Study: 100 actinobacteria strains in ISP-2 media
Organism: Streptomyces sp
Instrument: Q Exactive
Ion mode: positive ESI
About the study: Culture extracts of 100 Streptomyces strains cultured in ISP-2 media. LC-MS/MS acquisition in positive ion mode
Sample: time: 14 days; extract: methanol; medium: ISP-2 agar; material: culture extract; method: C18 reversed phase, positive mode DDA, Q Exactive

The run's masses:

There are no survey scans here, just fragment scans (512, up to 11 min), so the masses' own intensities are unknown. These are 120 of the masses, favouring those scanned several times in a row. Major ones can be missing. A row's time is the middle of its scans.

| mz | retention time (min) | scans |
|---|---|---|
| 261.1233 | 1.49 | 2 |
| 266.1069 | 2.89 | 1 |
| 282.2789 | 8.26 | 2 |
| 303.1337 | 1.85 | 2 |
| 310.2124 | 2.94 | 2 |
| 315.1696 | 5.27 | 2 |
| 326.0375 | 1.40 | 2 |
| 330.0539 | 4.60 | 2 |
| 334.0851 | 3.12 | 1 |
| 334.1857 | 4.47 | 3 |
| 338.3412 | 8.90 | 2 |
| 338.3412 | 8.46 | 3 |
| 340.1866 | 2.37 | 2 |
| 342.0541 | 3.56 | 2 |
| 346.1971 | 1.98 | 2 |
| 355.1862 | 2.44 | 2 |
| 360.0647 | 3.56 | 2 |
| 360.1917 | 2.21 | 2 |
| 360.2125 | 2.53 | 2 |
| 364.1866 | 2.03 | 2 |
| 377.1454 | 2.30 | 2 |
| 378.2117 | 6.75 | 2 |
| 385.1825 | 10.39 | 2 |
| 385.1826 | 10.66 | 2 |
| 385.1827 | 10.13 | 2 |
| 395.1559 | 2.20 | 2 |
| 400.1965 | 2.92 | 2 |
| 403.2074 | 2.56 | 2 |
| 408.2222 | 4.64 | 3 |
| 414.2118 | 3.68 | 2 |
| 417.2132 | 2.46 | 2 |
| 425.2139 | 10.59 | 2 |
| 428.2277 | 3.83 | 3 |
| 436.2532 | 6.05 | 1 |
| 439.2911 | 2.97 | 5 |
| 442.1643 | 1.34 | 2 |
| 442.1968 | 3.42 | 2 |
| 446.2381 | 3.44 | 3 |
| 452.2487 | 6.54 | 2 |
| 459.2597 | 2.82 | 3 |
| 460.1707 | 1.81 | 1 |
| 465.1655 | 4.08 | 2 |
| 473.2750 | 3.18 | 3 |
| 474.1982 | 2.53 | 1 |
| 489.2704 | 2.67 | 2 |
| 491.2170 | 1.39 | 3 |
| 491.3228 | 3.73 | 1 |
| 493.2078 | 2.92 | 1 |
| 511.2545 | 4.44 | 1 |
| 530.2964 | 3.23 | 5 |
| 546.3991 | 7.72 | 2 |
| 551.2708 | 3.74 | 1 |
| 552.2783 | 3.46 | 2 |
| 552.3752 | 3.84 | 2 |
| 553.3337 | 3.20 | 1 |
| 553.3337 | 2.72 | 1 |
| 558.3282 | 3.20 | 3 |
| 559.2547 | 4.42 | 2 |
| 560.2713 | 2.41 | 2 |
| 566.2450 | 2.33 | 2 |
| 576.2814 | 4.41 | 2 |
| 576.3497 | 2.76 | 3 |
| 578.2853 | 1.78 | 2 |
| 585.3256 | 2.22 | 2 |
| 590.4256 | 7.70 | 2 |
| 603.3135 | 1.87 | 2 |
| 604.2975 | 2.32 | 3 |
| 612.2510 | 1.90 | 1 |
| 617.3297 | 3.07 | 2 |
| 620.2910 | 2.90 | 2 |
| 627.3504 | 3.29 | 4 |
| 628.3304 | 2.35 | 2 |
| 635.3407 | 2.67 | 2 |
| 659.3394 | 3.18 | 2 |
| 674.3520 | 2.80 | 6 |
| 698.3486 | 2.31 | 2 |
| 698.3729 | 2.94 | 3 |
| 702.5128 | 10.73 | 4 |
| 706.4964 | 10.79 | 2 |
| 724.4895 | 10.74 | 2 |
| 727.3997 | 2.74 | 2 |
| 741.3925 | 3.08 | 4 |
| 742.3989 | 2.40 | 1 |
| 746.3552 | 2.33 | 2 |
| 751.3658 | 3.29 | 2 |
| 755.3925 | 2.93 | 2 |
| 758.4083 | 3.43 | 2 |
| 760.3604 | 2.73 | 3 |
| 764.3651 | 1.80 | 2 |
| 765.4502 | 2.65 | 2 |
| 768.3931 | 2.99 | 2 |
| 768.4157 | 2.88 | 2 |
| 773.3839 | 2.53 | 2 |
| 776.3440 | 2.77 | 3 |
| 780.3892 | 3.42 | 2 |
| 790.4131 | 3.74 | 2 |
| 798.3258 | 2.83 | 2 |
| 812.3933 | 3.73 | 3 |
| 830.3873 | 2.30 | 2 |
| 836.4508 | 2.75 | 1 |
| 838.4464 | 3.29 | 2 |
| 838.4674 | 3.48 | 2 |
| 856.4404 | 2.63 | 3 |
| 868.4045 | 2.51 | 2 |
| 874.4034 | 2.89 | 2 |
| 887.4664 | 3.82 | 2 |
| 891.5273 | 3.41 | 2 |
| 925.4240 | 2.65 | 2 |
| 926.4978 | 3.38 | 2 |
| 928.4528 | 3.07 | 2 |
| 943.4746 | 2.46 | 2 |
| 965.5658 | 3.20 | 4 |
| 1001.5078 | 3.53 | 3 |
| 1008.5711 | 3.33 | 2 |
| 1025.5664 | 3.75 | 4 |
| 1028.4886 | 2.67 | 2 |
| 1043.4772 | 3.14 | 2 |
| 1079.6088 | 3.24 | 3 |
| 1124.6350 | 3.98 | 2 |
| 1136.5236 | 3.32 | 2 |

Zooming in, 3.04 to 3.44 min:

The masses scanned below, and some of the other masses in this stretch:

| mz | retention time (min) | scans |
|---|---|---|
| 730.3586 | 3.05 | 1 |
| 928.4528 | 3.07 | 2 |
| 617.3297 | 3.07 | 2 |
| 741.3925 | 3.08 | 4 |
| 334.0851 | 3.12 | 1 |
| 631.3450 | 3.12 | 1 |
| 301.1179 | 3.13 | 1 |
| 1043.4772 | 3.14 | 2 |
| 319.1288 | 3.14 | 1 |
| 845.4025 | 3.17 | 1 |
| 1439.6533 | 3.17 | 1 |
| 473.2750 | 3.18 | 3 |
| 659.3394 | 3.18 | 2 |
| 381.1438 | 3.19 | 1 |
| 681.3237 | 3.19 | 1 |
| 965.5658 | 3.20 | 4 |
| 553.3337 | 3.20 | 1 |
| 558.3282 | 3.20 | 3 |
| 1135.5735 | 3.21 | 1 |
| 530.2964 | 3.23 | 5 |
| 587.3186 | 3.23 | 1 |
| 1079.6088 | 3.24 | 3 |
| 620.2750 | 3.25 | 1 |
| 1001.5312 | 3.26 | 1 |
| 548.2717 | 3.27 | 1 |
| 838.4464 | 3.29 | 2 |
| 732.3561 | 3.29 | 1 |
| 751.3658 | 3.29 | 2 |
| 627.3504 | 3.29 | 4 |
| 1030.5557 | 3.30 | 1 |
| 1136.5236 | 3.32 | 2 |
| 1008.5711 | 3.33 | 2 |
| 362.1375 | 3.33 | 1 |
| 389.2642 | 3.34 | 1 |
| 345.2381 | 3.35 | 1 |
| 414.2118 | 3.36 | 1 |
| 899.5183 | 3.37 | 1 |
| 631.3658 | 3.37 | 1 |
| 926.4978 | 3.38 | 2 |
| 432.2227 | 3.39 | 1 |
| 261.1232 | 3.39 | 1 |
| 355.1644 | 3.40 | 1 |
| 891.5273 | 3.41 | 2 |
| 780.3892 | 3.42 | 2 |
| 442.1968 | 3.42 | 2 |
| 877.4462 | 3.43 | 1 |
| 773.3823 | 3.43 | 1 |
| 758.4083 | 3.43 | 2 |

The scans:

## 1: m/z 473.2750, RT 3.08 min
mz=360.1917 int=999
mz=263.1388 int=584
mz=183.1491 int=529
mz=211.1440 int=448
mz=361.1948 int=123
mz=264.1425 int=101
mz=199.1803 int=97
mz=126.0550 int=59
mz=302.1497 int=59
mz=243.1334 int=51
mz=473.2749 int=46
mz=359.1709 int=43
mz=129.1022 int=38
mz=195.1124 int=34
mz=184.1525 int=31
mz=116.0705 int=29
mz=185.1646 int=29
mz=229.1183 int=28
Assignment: Likely formula C25H36N4O5 ([M+H]+, ion C25H37N4O5+).
Peak assignments: 126.0550 = C6H8NO2+; 183.1491 = C10H19N2O+; 199.1803 = C11H23N2O+; 211.1440 = C11H19N2O2+; 243.1334 = C11H19N2O4+; 263.1388 = C14H19N2O3+; 302.1497 = C16H20N3O3+; 359.1709 = C18H23N4O4+; 360.1917 = C19H26N3O4+; 473.2749 = C25H37N4O5+ precursor
Structure candidates for C25H36N4O5 [M+H]+, most likely first: CCC(C)C(N)C(=O)N1CCCC1C(=O)N1CCCC1C(=O)NC(Cc1ccccc1)C(=O)O (in silico) 0.06; CC(C)CC(N)C(=O)N1CCCC1C(=O)N1CCCC1C(=O)NC(Cc1ccccc1)C(=O)O (in silico) 0.05; other 0.89

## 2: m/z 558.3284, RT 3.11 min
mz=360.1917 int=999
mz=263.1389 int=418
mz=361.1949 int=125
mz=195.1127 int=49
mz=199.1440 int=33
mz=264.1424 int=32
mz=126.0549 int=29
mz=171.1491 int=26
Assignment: [M+H]+ of C29H43N5O6; probably CC(C)C(N)C(=O)NC(C(=O)N1CCCC1C(=O)N1CCCC1C(=O)NC(Cc1ccccc1)C(=O)O)C(C)C or a near isomer.
Peak assignments: 195.1127 = C10H15N2O2+; 263.1389 = C14H19N2O3+; 360.1917 = C19H26N3O4+

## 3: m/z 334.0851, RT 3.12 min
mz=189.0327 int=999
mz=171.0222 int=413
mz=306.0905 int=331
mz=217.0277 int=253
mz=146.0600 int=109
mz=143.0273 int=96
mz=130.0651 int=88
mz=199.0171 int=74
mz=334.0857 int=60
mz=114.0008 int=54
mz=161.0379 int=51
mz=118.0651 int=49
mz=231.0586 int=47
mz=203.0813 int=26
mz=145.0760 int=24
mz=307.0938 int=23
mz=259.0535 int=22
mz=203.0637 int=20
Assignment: Likely formula C15H15N3O4S ([M+H]+, ion C15H16N3O4S+).
Peak assignments: 114.0008 = C4H4NOS+; 118.0651 = C8H8N+; 130.0651 = C9H8N+; 143.0273 = C5H7N2OS+; 146.0600 = C9H8NO+; 199.0171 = C7H7N2O3S+; 217.0277 = C7H9N2O4S+; 231.0586 = C12H11N2OS+; 306.0905 = C14H16N3O3S+; 334.0857 = C15H16N3O4S+ precursor
Structure candidates for C15H15N3O4S [M+H]+, most likely first: O=C(O)CNC(=O)C1CSC(c2c[nH]c3ccccc23)C(=O)N1 (in silico) 0.15; O=CN1C(C(=O)NCC(=O)O)CSC1c1c[nH]c2ccccc12 (in silico) 0.03; other 0.82

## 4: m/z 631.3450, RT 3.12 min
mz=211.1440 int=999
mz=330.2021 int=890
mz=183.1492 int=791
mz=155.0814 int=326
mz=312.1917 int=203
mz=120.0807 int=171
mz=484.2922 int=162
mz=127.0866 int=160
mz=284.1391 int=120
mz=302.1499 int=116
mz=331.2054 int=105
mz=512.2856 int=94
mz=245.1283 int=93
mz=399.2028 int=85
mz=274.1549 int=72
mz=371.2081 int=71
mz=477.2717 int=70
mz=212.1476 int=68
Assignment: Likely formula C31H46N6O8 ([M+H]+, ion C31H47N6O8+).
Peak assignments: 120.0807 = C8H10N+; 127.0866 = C6H11N2O+; 155.0814 = C7H11N2O2+; 183.1492 = C10H19N2O+; 211.1440 = C11H19N2O2+; 245.1283 = C14H17N2O2+; 274.1549 = C15H20N3O2+; 284.1391 = C16H18N3O2+; 302.1499 = C16H20N3O3+; 312.1917 = C15H26N3O4+; 330.2021 = C15H28N3O5+; 477.2717 = C24H37N4O6+; 512.2856 = C27H38N5O5+

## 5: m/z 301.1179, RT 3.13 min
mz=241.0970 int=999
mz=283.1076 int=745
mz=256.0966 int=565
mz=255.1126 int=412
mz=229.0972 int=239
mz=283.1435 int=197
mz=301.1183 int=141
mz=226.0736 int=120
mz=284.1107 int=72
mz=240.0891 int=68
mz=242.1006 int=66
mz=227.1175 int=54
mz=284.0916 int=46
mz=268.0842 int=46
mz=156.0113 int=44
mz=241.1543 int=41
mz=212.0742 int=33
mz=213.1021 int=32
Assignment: Ion formula C16H17N2O4+; adduct and structure open.
Peak assignments: 226.0736 = C13H10N2O2+•; 227.1175 = C14H15N2O+; 229.0972 = C13H13N2O2+; 241.0970 = C14H13N2O2+; 255.1126 = C15H15N2O2+; 256.0966 = C15H14NO3+; 283.1076 = C16H15N2O3+; 284.0916 = C16H14NO4+; 301.1183 = C16H17N2O4+ precursor

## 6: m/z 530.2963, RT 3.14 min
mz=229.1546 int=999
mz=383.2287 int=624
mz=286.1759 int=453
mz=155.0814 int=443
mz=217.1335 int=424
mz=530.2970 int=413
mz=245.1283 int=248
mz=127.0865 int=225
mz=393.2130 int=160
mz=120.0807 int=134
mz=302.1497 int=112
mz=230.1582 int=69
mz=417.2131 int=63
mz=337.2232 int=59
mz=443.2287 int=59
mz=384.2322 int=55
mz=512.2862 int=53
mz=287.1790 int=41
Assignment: Likely formula C27H39N5O6 ([M+H]+, ion C27H40N5O6+).
Peak assignments: 120.0807 = C8H10N+; 127.0865 = C6H11N2O+; 155.0814 = C7H11N2O2+; 217.1335 = C13H17N2O+; 229.1546 = C11H21N2O3+; 245.1283 = C14H17N2O2+; 286.1759 = C13H24N3O4+; 302.1497 = C16H20N3O3+; 337.2232 = C17H29N4O3+; 383.2287 = C18H31N4O5+; 393.2130 = C19H29N4O5+; 417.2131 = C21H29N4O5+; 443.2287 = C23H31N4O5+; 512.2862 = C27H38N5O5+; 530.2970 = C27H40N5O6+ precursor

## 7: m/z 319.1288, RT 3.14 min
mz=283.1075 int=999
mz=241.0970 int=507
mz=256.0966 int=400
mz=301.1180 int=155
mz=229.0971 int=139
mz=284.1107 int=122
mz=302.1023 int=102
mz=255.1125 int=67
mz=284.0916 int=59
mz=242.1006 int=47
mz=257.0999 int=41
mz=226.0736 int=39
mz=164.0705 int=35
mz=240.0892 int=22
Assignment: Likely formula C16H18N2O5 ([M+H]+, ion C16H19N2O5+).
Peak assignments: 229.0971 = C13H13N2O2+; 241.0970 = C14H13N2O2+; 255.1125 = C15H15N2O2+; 256.0966 = C15H14NO3+; 283.1075 = C16H15N2O3+; 284.0916 = C16H14NO4+; 301.1180 = C16H17N2O4+; 302.1023 = C16H16NO5+
Structure candidates for C16H18N2O5 [M+H]+, most likely first: C=CC1=C(C)C(=O)NC1(O)C=C1NC(=O)C(CCC(=O)O)=C1C 0.19; C=CC1=C(C)C(=O)NC1=CC1(O)NC(=O)C(CCC(=O)O)=C1C 0.08; C=CC1=C(C)C(O)(C=C2NC(=O)C(CCC(=O)O)=C2C)NC1=O 0.06; other 0.67

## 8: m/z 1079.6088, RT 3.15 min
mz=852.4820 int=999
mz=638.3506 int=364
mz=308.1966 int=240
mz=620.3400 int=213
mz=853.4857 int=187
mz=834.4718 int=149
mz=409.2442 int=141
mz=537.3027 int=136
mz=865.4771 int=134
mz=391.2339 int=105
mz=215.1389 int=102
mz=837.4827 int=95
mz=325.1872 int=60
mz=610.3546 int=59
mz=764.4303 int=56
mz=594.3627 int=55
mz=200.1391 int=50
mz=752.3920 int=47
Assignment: Tentatively CCC(C)C(NC(=O)C(N)CC(N)=O)C(=O)N1CCCC1C(=O)N1CCCC1C(=O)NC(CC(C)C)C(=O)NC(C(=O)NC(CCC(N)=O)C(=O)NC(C(=O)N1CCCC1C(=O)NC(C(=O)O)C(C)C)C(C)O)C(C)O or a related isomer (C49H82N12O15, [M+H]+). Likely class: Polypeptides.
Peak assignments: 200.1391 = C9H18N3O2+; 215.1389 = C10H19N2O3+; 308.1966 = C16H26N3O3+
Structure candidates for C49H82N12O15 [M+H]+, most likely first: CCC(C)C(NC(=O)C(N)CC(N)=O)C(=O)N1CCCC1C(=O)N1CCCC1C(=O)NC(CC(C)C)C(=O)NC(C(=O)NC(CCC(N)=O)C(=O)NC(C(=O)N1CCCC1C(=O)NC(C(=O)O)C(C)C)C(C)O)C(C)O 0.23; other 0.77

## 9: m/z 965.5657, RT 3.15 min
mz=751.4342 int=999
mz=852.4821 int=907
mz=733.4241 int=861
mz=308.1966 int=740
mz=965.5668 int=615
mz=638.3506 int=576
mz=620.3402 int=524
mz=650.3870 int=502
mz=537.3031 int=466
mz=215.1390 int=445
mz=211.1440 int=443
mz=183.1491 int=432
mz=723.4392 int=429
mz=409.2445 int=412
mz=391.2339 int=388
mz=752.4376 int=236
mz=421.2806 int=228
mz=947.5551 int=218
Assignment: Likely formula C45H76N10O13 ([M+H]+, ion C45H77N10O13+). Likely class: Polypeptides.
Peak assignments: 183.1491 = C10H19N2O+; 211.1440 = C11H19N2O2+; 215.1390 = C10H19N2O3+; 308.1966 = C16H26N3O3+; 947.5551 = C45H75N10O12+; 965.5668 = C45H77N10O13+ precursor
Structure candidates for C45H76N10O13 [M+H]+, most likely first: CCC(C)C(N)C(=O)N1CCCC1C(=O)N1CCCC1C(=O)NC(CC(C)C)C(=O)NC(C(=O)NC(CCC(N)=O)C(=O)NC(C(=O)N1CCCC1C(=O)NC(C(=O)O)C(C)C)C(C)O)C(C)O 0.51; other 0.49

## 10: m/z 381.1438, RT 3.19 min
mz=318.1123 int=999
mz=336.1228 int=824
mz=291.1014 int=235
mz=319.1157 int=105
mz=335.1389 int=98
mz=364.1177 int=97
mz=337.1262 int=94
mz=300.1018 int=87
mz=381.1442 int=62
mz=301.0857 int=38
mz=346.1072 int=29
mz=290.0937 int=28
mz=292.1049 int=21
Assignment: Likely formula C21H20N2O5 ([M+H]+, ion C21H21N2O5+).
Peak assignments: 291.1014 = C19H15O3+; 300.1018 = C20H14NO2+; 318.1123 = C20H16NO3+; 335.1389 = C20H19N2O3+; 336.1228 = C20H18NO4+; 364.1177 = C21H18NO5+; 381.1442 = C21H21N2O5+ precursor

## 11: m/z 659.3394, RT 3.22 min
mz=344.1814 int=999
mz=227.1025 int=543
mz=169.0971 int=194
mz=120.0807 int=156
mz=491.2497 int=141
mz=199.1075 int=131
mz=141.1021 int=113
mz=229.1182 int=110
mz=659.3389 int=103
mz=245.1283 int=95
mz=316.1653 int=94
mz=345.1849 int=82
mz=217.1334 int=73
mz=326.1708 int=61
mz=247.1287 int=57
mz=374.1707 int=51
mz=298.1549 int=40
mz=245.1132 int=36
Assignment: Likely formula C32H46N6O9 ([M+H]+, ion C32H47N6O9+).
Peak assignments: 120.0807 = C8H10N+; 141.1021 = C7H13N2O+; 169.0971 = C8H13N2O2+; 199.1075 = C9H15N2O3+; 217.1334 = C13H17N2O+; 227.1025 = C10H15N2O4+; 229.1182 = C10H17N2O4+; 245.1283 = C14H17N2O2+; 247.1287 = C10H19N2O5+; 316.1653 = C17H22N3O3+; 326.1708 = C15H24N3O5+; 344.1814 = C15H26N3O6+; 374.1707 = C19H24N3O5+; 491.2497 = C24H35N4O7+; 659.3389 = C32H47N6O9+ precursor
Structure candidates for C32H46N6O9 [M+H]+, most likely first: CC(N)C(=O)N1CCCC1C(=O)NC(Cc1ccccc1)C(=O)N1CCCC1C(=O)NC(CCC(=O)O)C(=O)NC(C(=O)O)C(C)C (in silico) 0.23; other 0.77

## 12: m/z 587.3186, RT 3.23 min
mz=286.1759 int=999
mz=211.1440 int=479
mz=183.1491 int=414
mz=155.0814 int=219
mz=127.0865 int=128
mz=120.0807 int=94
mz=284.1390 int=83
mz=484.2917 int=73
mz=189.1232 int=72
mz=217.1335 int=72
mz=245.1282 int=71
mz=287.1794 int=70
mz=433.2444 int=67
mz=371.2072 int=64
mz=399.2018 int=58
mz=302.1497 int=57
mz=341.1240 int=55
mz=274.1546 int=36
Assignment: Likely formula C29H42N6O7 ([M+H]+, ion C29H43N6O7+). Likely class: Polypeptides.
Peak assignments: 120.0807 = C8H10N+; 127.0865 = C6H11N2O+; 155.0814 = C7H11N2O2+; 183.1491 = C10H19N2O+; 189.1232 = C8H17N2O3+; 211.1440 = C11H19N2O2+; 217.1335 = C13H17N2O+; 245.1282 = C14H17N2O2+; 284.1390 = C16H18N3O2+; 286.1759 = C13H24N3O4+; 302.1497 = C16H20N3O3+; 341.1240 = C17H17N4O4+; 399.2018 = C21H27N4O4+; 433.2444 = C22H33N4O5+; 484.2917 = C26H38N5O4+
Structure candidates for C29H42N6O7 [M+H]+, most likely first: CC(C)CC(NC(=O)C1CCCN1C(=O)C(Cc1ccccc1)NC(=O)C1CCCN1C(=O)CN)C(=O)NCC(=O)O (in silico) 0.13; CCC(C)C(NC(=O)C1CCCN1C(=O)C(Cc1ccccc1)NC(=O)C1CCCN1C(=O)CN)C(=O)NCC(=O)O (in silico) 0.06; other 0.81

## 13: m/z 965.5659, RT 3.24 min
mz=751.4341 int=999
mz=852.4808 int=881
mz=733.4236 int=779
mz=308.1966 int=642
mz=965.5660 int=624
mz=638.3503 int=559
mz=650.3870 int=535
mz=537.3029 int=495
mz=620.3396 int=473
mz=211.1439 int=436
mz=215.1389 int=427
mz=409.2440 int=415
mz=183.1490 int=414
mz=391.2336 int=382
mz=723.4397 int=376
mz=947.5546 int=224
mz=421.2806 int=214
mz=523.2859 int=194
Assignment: Likely formula C45H76N10O13 ([M+H]+, ion C45H77N10O13+). Likely class: Polypeptides.
Peak assignments: 183.1490 = C10H19N2O+; 211.1439 = C11H19N2O2+; 215.1389 = C10H19N2O3+; 308.1966 = C16H26N3O3+; 852.4808 = C39H66N9O12+; 947.5546 = C45H75N10O12+; 965.5660 = C45H77N10O13+ precursor
Structure candidates for C45H76N10O13 [M+H]+, most likely first: CCC(C)C(N)C(=O)N1CCCC1C(=O)N1CCCC1C(=O)NC(CC(C)C)C(=O)NC(C(=O)NC(CCC(N)=O)C(=O)NC(C(=O)N1CCCC1C(=O)NC(C(=O)O)C(C)C)C(C)O)C(C)O 0.51; other 0.49

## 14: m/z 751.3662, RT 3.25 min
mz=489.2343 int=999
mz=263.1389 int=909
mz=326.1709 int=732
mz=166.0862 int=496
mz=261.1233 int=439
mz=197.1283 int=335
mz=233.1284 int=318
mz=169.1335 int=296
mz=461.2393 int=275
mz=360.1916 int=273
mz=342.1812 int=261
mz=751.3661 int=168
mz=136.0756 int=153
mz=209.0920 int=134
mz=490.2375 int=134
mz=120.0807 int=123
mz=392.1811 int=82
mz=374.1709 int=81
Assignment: [M+H]+ of C38H50N6O10; probably CC(C)C(NC(=O)C1CCCN1C(=O)C(N)Cc1ccc(O)cc1)C(=O)NC(CCC(=O)O)C(=O)N1CCCC1C(=O)NC(Cc1ccccc1)C(=O)O or a near isomer. Likely class: Carboxylic acids and derivatives.
Peak assignments: 120.0807 = C8H10N+; 136.0756 = C8H10NO+; 166.0862 = C9H12NO2+; 169.1335 = C9H17N2O+; 197.1283 = C10H17N2O2+; 209.0920 = C10H13N2O3+; 233.1284 = C13H17N2O2+; 261.1233 = C14H17N2O3+; 263.1389 = C14H19N2O3+; 326.1709 = C15H24N3O5+; 342.1812 = C19H24N3O3+; 360.1916 = C19H26N3O4+; 374.1709 = C19H24N3O5+; 392.1811 = C19H26N3O6+; 489.2343 = C24H33N4O7+; 751.3661 = C38H51N6O10+ precursor

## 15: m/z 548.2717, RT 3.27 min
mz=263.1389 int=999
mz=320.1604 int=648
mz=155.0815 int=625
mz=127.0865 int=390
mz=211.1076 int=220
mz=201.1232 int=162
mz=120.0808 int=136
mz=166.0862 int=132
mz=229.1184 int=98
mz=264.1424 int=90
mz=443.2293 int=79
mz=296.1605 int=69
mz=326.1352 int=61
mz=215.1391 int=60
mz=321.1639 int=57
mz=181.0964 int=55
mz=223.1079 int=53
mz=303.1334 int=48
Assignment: Likely formula C26H37N5O8 ([M+H]+, ion C26H38N5O8+).
Peak assignments: 120.0808 = C8H10N+; 127.0865 = C6H11N2O+; 155.0815 = C7H11N2O2+; 166.0862 = C9H12NO2+; 181.0964 = C9H13N2O2+; 201.1232 = C9H17N2O3+; 211.1076 = C10H15N2O3+; 215.1391 = C10H19N2O3+; 223.1079 = C11H15N2O3+; 229.1184 = C10H17N2O4+; 263.1389 = C14H19N2O3+; 296.1605 = C14H22N3O4+; 303.1334 = C16H19N2O4+; 320.1604 = C16H22N3O4+; 326.1352 = C14H20N3O6+; 443.2293 = C23H31N4O5+

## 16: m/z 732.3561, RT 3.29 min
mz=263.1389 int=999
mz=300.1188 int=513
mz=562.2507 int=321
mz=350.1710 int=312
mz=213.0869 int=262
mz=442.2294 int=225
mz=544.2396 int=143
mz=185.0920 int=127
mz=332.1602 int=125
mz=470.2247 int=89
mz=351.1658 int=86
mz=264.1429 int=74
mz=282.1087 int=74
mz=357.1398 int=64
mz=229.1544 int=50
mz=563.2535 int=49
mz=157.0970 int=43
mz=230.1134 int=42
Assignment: Likely formula C34H49N7O11 ([M+H]+, ion C34H50N7O11+).
Peak assignments: 157.0970 = C7H13N2O2+; 185.0920 = C8H13N2O3+; 213.0869 = C9H13N2O4+; 229.1544 = C11H21N2O3+; 230.1134 = C9H16N3O4+; 263.1389 = C14H19N2O3+; 470.2247 = C20H32N5O8+; 544.2396 = C26H34N5O8+; 562.2507 = C26H36N5O9+

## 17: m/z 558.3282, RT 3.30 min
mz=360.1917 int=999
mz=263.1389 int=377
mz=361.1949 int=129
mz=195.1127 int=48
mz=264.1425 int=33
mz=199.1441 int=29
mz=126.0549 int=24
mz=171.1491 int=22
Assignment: [M+H]+ of C29H43N5O6; probably CC(C)C(N)C(=O)NC(C(=O)N1CCCC1C(=O)N1CCCC1C(=O)NC(Cc1ccccc1)C(=O)O)C(C)C or a near isomer.
Peak assignments: 195.1127 = C10H15N2O2+; 263.1389 = C14H19N2O3+; 360.1917 = C19H26N3O4+

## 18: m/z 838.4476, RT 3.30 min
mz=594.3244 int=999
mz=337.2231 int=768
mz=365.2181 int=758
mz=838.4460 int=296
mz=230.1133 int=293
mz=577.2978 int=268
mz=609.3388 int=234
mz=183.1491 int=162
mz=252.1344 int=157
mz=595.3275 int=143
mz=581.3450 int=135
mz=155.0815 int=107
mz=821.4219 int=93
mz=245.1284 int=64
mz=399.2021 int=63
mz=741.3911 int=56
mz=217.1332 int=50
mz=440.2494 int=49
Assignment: Tentatively CCC(C)C(NC(=O)C1CCCN1C(=O)CNC(=O)C1CCCN1C(=O)C(Cc1ccccc1)NC(=O)C1CCCN1)C(=O)N1CCCC1C(=O)NC(CC(N)=O)C(=O)O or a related isomer (C41H59N9O10, [M+H]+). Likely class: Peptidomimetics.
Peak assignments: 155.0815 = C7H11N2O2+; 183.1491 = C10H19N2O+; 217.1332 = C13H17N2O+; 230.1133 = C9H16N3O4+; 245.1284 = C14H17N2O2+; 252.1344 = C12H18N3O3+; 741.3911 = C36H53N8O9+; 821.4219 = C41H57N8O10+; 838.4460 = C41H60N9O10+ precursor

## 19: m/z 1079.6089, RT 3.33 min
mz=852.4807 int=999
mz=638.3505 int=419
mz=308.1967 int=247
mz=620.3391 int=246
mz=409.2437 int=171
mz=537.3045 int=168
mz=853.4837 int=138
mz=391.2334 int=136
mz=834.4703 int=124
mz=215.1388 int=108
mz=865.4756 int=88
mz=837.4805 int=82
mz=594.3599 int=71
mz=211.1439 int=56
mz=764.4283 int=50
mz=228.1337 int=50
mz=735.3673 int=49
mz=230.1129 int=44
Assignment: Tentatively CCC(C)C(NC(=O)C(N)CC(N)=O)C(=O)N1CCCC1C(=O)N1CCCC1C(=O)NC(CC(C)C)C(=O)NC(C(=O)NC(CCC(N)=O)C(=O)NC(C(=O)N1CCCC1C(=O)NC(C(=O)O)C(C)C)C(C)O)C(C)O or a related isomer (C49H82N12O15, [M+H]+).
Peak assignments: 211.1439 = C11H19N2O2+; 215.1388 = C10H19N2O3+; 228.1337 = C10H18N3O3+; 230.1129 = C9H16N3O4+; 308.1967 = C16H26N3O3+
Structure candidates for C49H82N12O15 [M+H]+, most likely first: CCC(C)C(NC(=O)C(N)CC(N)=O)C(=O)N1CCCC1C(=O)N1CCCC1C(=O)NC(CC(C)C)C(=O)NC(C(=O)NC(CCC(N)=O)C(=O)NC(C(=O)N1CCCC1C(=O)NC(C(=O)O)C(C)C)C(C)O)C(C)O 0.23; other 0.77

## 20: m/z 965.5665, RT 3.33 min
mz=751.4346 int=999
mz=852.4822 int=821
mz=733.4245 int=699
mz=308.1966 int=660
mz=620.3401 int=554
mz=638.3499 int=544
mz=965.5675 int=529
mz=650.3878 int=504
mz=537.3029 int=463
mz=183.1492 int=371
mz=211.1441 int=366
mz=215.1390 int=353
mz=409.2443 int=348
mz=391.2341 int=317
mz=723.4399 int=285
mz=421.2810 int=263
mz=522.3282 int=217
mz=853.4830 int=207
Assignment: Likely formula C45H76N10O13 ([M+H]+, ion C45H77N10O13+).
Peak assignments: 183.1492 = C10H19N2O+; 211.1441 = C11H19N2O2+; 215.1390 = C10H19N2O3+; 308.1966 = C16H26N3O3+; 965.5675 = C45H77N10O13+ precursor
Structure candidates for C45H76N10O13 [M+H]+, most likely first: CCC(C)C(N)C(=O)N1CCCC1C(=O)N1CCCC1C(=O)NC(CC(C)C)C(=O)NC(C(=O)NC(CCC(N)=O)C(=O)NC(C(=O)N1CCCC1C(=O)NC(C(=O)O)C(C)C)C(C)O)C(C)O 0.51; other 0.49

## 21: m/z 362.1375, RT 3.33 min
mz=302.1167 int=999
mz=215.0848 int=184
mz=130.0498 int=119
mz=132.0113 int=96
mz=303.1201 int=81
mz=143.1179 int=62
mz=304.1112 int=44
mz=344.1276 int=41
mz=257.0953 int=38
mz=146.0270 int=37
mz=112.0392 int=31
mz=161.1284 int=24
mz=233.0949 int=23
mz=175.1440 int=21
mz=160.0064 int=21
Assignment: Neutral losses: C2H4O2 to 302.1167. Fragments with one fitting formula: 130.0498 C5H8NO3+. Tentative formulas, best first: C14H24N3O6S+ 0.46.

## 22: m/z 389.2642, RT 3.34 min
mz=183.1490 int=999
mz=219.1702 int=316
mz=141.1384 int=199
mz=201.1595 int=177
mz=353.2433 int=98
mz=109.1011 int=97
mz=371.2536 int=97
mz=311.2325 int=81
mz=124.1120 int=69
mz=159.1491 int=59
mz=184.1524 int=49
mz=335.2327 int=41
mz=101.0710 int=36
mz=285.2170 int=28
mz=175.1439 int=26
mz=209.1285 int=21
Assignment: Best ion formula, uncertain: C19H37N2O6+.
Peak assignments: 109.1011 = C8H13+; 124.1120 = C8H14N+; 141.1384 = C8H17N2+; 159.1491 = C8H19N2O+; 183.1490 = C10H19N2O+; 201.1595 = C10H21N2O2+; 219.1702 = C10H23N2O3+; 311.2325 = C17H31N2O3+; 335.2327 = C19H31N2O3+; 353.2433 = C19H33N2O4+; 371.2536 = C19H35N2O5+

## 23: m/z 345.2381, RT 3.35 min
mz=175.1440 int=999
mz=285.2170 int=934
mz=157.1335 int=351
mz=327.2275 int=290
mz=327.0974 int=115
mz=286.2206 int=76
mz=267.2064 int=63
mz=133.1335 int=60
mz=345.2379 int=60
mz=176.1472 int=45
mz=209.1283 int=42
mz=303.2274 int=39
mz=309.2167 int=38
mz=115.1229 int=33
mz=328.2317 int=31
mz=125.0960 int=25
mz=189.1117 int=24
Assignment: Best ion formula, uncertain: C17H33N2O5+.
Peak assignments: 133.1335 = C6H17N2O+; 157.1335 = C8H17N2O+; 175.1440 = C8H19N2O2+; 267.2064 = C15H27N2O2+; 285.2170 = C15H29N2O3+; 327.2275 = C17H31N2O4+; 345.2379 = C17H33N2O5+ precursor

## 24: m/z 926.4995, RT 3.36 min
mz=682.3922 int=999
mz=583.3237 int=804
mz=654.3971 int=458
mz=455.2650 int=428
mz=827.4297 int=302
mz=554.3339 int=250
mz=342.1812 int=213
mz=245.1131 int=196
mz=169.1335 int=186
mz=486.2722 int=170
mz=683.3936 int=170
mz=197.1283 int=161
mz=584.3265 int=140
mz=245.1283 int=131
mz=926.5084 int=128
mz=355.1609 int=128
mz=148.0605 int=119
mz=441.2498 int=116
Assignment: Tentatively CCC(C)C(NC(=O)C(Cc1ccccc1)NC(=O)C1CCCN1C(=O)C1CCCN1C(=O)C(N)C(C)C)C(=O)NC(CCC(N)=O)C(=O)N1CCCC1C(=O)NC(CCC(=O)O)C(=O)O or a related isomer (C45H67N9O12, [M+H]+).
Peak assignments: 148.0605 = C5H10NO4+; 169.1335 = C9H17N2O+; 197.1283 = C10H17N2O2+; 245.1131 = C10H17N2O5+; 245.1283 = C14H17N2O2+; 342.1812 = C19H24N3O3+; 827.4297 = C40H59N8O11+; 926.5084 = C45H68N9O12+ precursor

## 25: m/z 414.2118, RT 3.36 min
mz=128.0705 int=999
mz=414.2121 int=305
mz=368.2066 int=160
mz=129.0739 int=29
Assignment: Level 4: C20H32NO8+.
Peak assignments: 128.0705 = C6H10NO2+; 368.2066 = C19H30NO6+; 414.2121 = C20H32NO8+ precursor

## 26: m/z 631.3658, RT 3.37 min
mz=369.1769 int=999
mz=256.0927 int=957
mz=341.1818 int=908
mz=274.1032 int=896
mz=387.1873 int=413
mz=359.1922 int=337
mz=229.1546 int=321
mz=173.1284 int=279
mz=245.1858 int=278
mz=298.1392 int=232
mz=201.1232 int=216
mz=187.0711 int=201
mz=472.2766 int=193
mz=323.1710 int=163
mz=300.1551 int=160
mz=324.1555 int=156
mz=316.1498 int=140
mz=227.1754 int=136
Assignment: Best ion formula, uncertain: C28H51N6O10+.
Peak assignments: 173.1284 = C8H17N2O2+; 187.0711 = C7H11N2O4+; 201.1232 = C9H17N2O3+; 227.1754 = C12H23N2O2+; 229.1546 = C11H21N2O3+; 245.1858 = C12H25N2O3+; 256.0927 = C10H14N3O5+; 274.1032 = C10H16N3O6+; 298.1392 = C13H20N3O5+; 300.1551 = C13H22N3O5+; 316.1498 = C13H22N3O6+; 324.1555 = C15H22N3O5+; 387.1873 = C16H27N4O7+; 472.2766 = C21H38N5O7+

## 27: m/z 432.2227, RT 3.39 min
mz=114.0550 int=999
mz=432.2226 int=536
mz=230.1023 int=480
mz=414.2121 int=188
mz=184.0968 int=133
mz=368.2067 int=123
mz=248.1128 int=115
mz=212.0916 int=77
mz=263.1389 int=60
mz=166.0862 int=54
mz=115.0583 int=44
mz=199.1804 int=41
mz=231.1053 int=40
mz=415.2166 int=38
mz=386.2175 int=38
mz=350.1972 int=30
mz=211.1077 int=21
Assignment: Precursor ion composition C20H34NO9+; no structure assigned.
Peak assignments: 114.0550 = C5H8NO2+; 166.0862 = C9H12NO2+; 184.0968 = C9H14NO3+; 212.0916 = C10H14NO4+; 230.1023 = C10H16NO5+; 248.1128 = C10H18NO6+; 368.2067 = C19H30NO6+; 414.2121 = C20H32NO8+; 432.2226 = C20H34NO9+ precursor

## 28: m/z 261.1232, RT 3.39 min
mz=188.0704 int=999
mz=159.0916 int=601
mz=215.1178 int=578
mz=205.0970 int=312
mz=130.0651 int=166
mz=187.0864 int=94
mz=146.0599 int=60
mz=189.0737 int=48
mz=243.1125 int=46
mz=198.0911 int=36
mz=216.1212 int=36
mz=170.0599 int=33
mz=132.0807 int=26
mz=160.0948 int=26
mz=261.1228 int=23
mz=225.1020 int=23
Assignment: Ion formula C14H17N2O3+; adduct and structure open. Possibly formed in the source.
Peak assignments: 130.0651 = C9H8N+; 146.0599 = C9H8NO+; 159.0916 = C10H11N2+; 187.0864 = C11H11N2O+; 188.0704 = C11H10NO2+; 205.0970 = C11H13N2O2+; 215.1178 = C13H15N2O+; 243.1125 = C14H15N2O2+; 261.1228 = C14H17N2O3+ precursor

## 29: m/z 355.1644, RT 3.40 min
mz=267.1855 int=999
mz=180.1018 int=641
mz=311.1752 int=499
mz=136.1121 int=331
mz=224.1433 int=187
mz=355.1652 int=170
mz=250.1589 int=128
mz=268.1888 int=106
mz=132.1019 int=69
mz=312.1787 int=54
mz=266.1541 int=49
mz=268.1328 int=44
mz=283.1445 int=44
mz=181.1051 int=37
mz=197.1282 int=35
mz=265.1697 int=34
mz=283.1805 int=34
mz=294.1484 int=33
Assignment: Neutral losses: CO2 to 311.1752. Tentative formulas, best first: C20H23N2O4+ 0.73. If right, neutral C20H22N2O4, [M+H]+. Assuming C20H23N2O4+: peaks explained: 311.1752 C19H23N2O2+, 283.1445 C17H19N2O2+, 268.1328 C17H18NO2+, 267.1855 C18H23N2+, 266.1541 C18H20NO+, 250.1589 C18H20N+, 224.1433 C16H18N+, 180.1018 C10H14NO2+, 136.1121 C9H14N+, 132.1019 C6H14NO2+.

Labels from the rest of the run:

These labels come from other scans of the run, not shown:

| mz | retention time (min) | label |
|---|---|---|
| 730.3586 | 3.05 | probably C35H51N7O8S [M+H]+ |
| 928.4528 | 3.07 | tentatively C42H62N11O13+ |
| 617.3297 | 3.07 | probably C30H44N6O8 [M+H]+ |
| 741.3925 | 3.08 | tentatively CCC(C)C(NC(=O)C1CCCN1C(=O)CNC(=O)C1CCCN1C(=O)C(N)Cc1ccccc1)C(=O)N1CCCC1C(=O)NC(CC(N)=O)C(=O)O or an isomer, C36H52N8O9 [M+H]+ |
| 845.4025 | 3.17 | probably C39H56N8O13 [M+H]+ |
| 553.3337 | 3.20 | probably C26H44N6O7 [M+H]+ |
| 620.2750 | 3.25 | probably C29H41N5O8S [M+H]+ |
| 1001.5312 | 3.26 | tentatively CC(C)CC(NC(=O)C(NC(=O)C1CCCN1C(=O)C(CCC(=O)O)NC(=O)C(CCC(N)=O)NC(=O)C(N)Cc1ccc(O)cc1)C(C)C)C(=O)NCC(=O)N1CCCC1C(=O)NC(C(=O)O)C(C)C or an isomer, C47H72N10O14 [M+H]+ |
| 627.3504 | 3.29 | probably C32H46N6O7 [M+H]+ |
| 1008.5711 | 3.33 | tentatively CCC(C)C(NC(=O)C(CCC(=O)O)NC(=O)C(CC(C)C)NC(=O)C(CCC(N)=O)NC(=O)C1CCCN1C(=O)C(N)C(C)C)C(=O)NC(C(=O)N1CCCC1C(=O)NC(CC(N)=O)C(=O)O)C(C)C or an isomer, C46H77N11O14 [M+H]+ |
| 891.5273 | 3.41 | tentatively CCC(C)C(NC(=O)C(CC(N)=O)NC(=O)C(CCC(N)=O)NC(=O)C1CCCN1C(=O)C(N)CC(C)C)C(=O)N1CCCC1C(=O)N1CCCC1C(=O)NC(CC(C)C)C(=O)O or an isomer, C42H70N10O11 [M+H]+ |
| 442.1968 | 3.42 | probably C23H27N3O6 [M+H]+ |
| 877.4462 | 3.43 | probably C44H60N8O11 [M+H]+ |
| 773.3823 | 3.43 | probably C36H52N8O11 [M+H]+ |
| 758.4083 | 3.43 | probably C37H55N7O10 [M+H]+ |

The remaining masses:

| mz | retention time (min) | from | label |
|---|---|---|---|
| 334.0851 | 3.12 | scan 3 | probably C15H15N3O4S [M+H]+ |
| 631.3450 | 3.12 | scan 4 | probably C31H46N6O8 [M+H]+ |
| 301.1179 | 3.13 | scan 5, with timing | probably [M+H-H2O]+ of the molecule that gives 319.1288 (C16H18N2O5) |
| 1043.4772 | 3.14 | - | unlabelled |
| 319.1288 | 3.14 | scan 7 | probably C16H18N2O5 [M+H]+ |
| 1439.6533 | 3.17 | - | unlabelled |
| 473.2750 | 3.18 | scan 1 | probably C25H36N4O5 [M+H]+ |
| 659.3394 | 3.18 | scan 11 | probably C32H46N6O9 [M+H]+ |
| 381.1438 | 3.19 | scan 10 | probably C21H20N2O5 [M+H]+ |
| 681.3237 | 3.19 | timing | probably [M+Na]+ of the molecule that gives 659.3394 (C32H46N6O9) |
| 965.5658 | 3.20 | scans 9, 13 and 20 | probably C45H76N10O13 [M+H]+ |
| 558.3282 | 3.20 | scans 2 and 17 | likely CC(C)C(N)C(=O)NC(C(=O)N1CCCC1C(=O)N1CCCC1C(=O)NC(Cc1ccccc1)C(=O)O)C(C)C or an isomer, C29H43N5O6 [M+H]+ |
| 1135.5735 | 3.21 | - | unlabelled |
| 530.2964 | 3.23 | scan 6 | probably C27H39N5O6 [M+H]+ |
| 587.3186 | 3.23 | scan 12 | probably C29H42N6O7 [M+H]+ |
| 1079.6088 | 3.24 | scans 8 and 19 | tentatively CCC(C)C(NC(=O)C(N)CC(N)=O)C(=O)N1CCCC1C(=O)N1CCCC1C(=O)NC(CC(C)C)C(=O)NC(C(=O)NC(CCC(N)=O)C(=O)NC(C(=O)N1CCCC1C(=O)NC(C(=O)O)C(C)C)C(C)O)C(C)O or an isomer, C49H82N12O15 [M+H]+ |
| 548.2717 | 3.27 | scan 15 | probably C26H37N5O8 [M+H]+ |
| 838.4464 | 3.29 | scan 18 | tentatively CCC(C)C(NC(=O)C1CCCN1C(=O)CNC(=O)C1CCCN1C(=O)C(Cc1ccccc1)NC(=O)C1CCCN1)C(=O)N1CCCC1C(=O)NC(CC(N)=O)C(=O)O or an isomer, C41H59N9O10 [M+H]+ |
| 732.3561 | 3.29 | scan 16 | probably C34H49N7O11 [M+H]+ |
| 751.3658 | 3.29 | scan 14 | likely CC(C)C(NC(=O)C1CCCN1C(=O)C(N)Cc1ccc(O)cc1)C(=O)NC(CCC(=O)O)C(=O)N1CCCC1C(=O)NC(Cc1ccccc1)C(=O)O or an isomer, C38H50N6O10 [M+H]+ |
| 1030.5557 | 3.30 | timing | probably [M+Na]+ of the molecule that gives 1008.5711 (C46H77N11O14) |
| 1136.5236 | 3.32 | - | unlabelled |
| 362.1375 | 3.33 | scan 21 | unlabelled |
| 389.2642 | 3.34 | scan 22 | tentatively C19H37N2O6+ |
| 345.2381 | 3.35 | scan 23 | tentatively C17H33N2O5+ |
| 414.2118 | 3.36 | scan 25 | C20H32NO8+ |
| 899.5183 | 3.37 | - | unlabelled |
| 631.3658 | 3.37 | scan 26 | tentatively C28H51N6O10+ |
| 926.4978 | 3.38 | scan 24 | tentatively CCC(C)C(NC(=O)C(Cc1ccccc1)NC(=O)C1CCCN1C(=O)C1CCCN1C(=O)C(N)C(C)C)C(=O)NC(CCC(N)=O)C(=O)N1CCCC1C(=O)NC(CCC(=O)O)C(=O)O or an isomer, C45H67N9O12 [M+H]+ |
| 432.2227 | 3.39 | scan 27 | C20H34NO9+ |
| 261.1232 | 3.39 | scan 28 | C14H17N2O3+ |
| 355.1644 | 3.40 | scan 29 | unlabelled |
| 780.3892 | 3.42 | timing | probably [M+Na]+ of the molecule that gives 758.4083 (C37H55N7O10) |

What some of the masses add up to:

- At 3.14 min, 2 masses probably come from one molecule, C16H18N2O5: 319.1288 [M+H]+ and 301.1179 [M+H-H2O]+.
- At 3.18 min, 2 masses probably come from one molecule, C32H46N6O9: 659.3394 [M+H]+ and 681.3237 [M+Na]+.
- At 3.33 min, 2 masses probably come from one molecule, tentatively CCC(C)C(NC(=O)C(CCC(=O)O)NC(=O)C(CC(C)C)NC(=O)C(CCC(N)=O)NC(=O)C1CCCN1C(=O)C(N)C(C)C)C(=O)NC(C(=O)N1CCCC1C(=O)NC(CC(N)=O)C(=O)O)C(C)C or an isomer (C46H77N11O14): 1008.5711 [M+H]+ and 1030.5557 [M+Na]+.
- At 3.43 min, 2 masses probably come from one molecule, C37H55N7O10: 758.4083 [M+H]+ and 780.3892 [M+Na]+.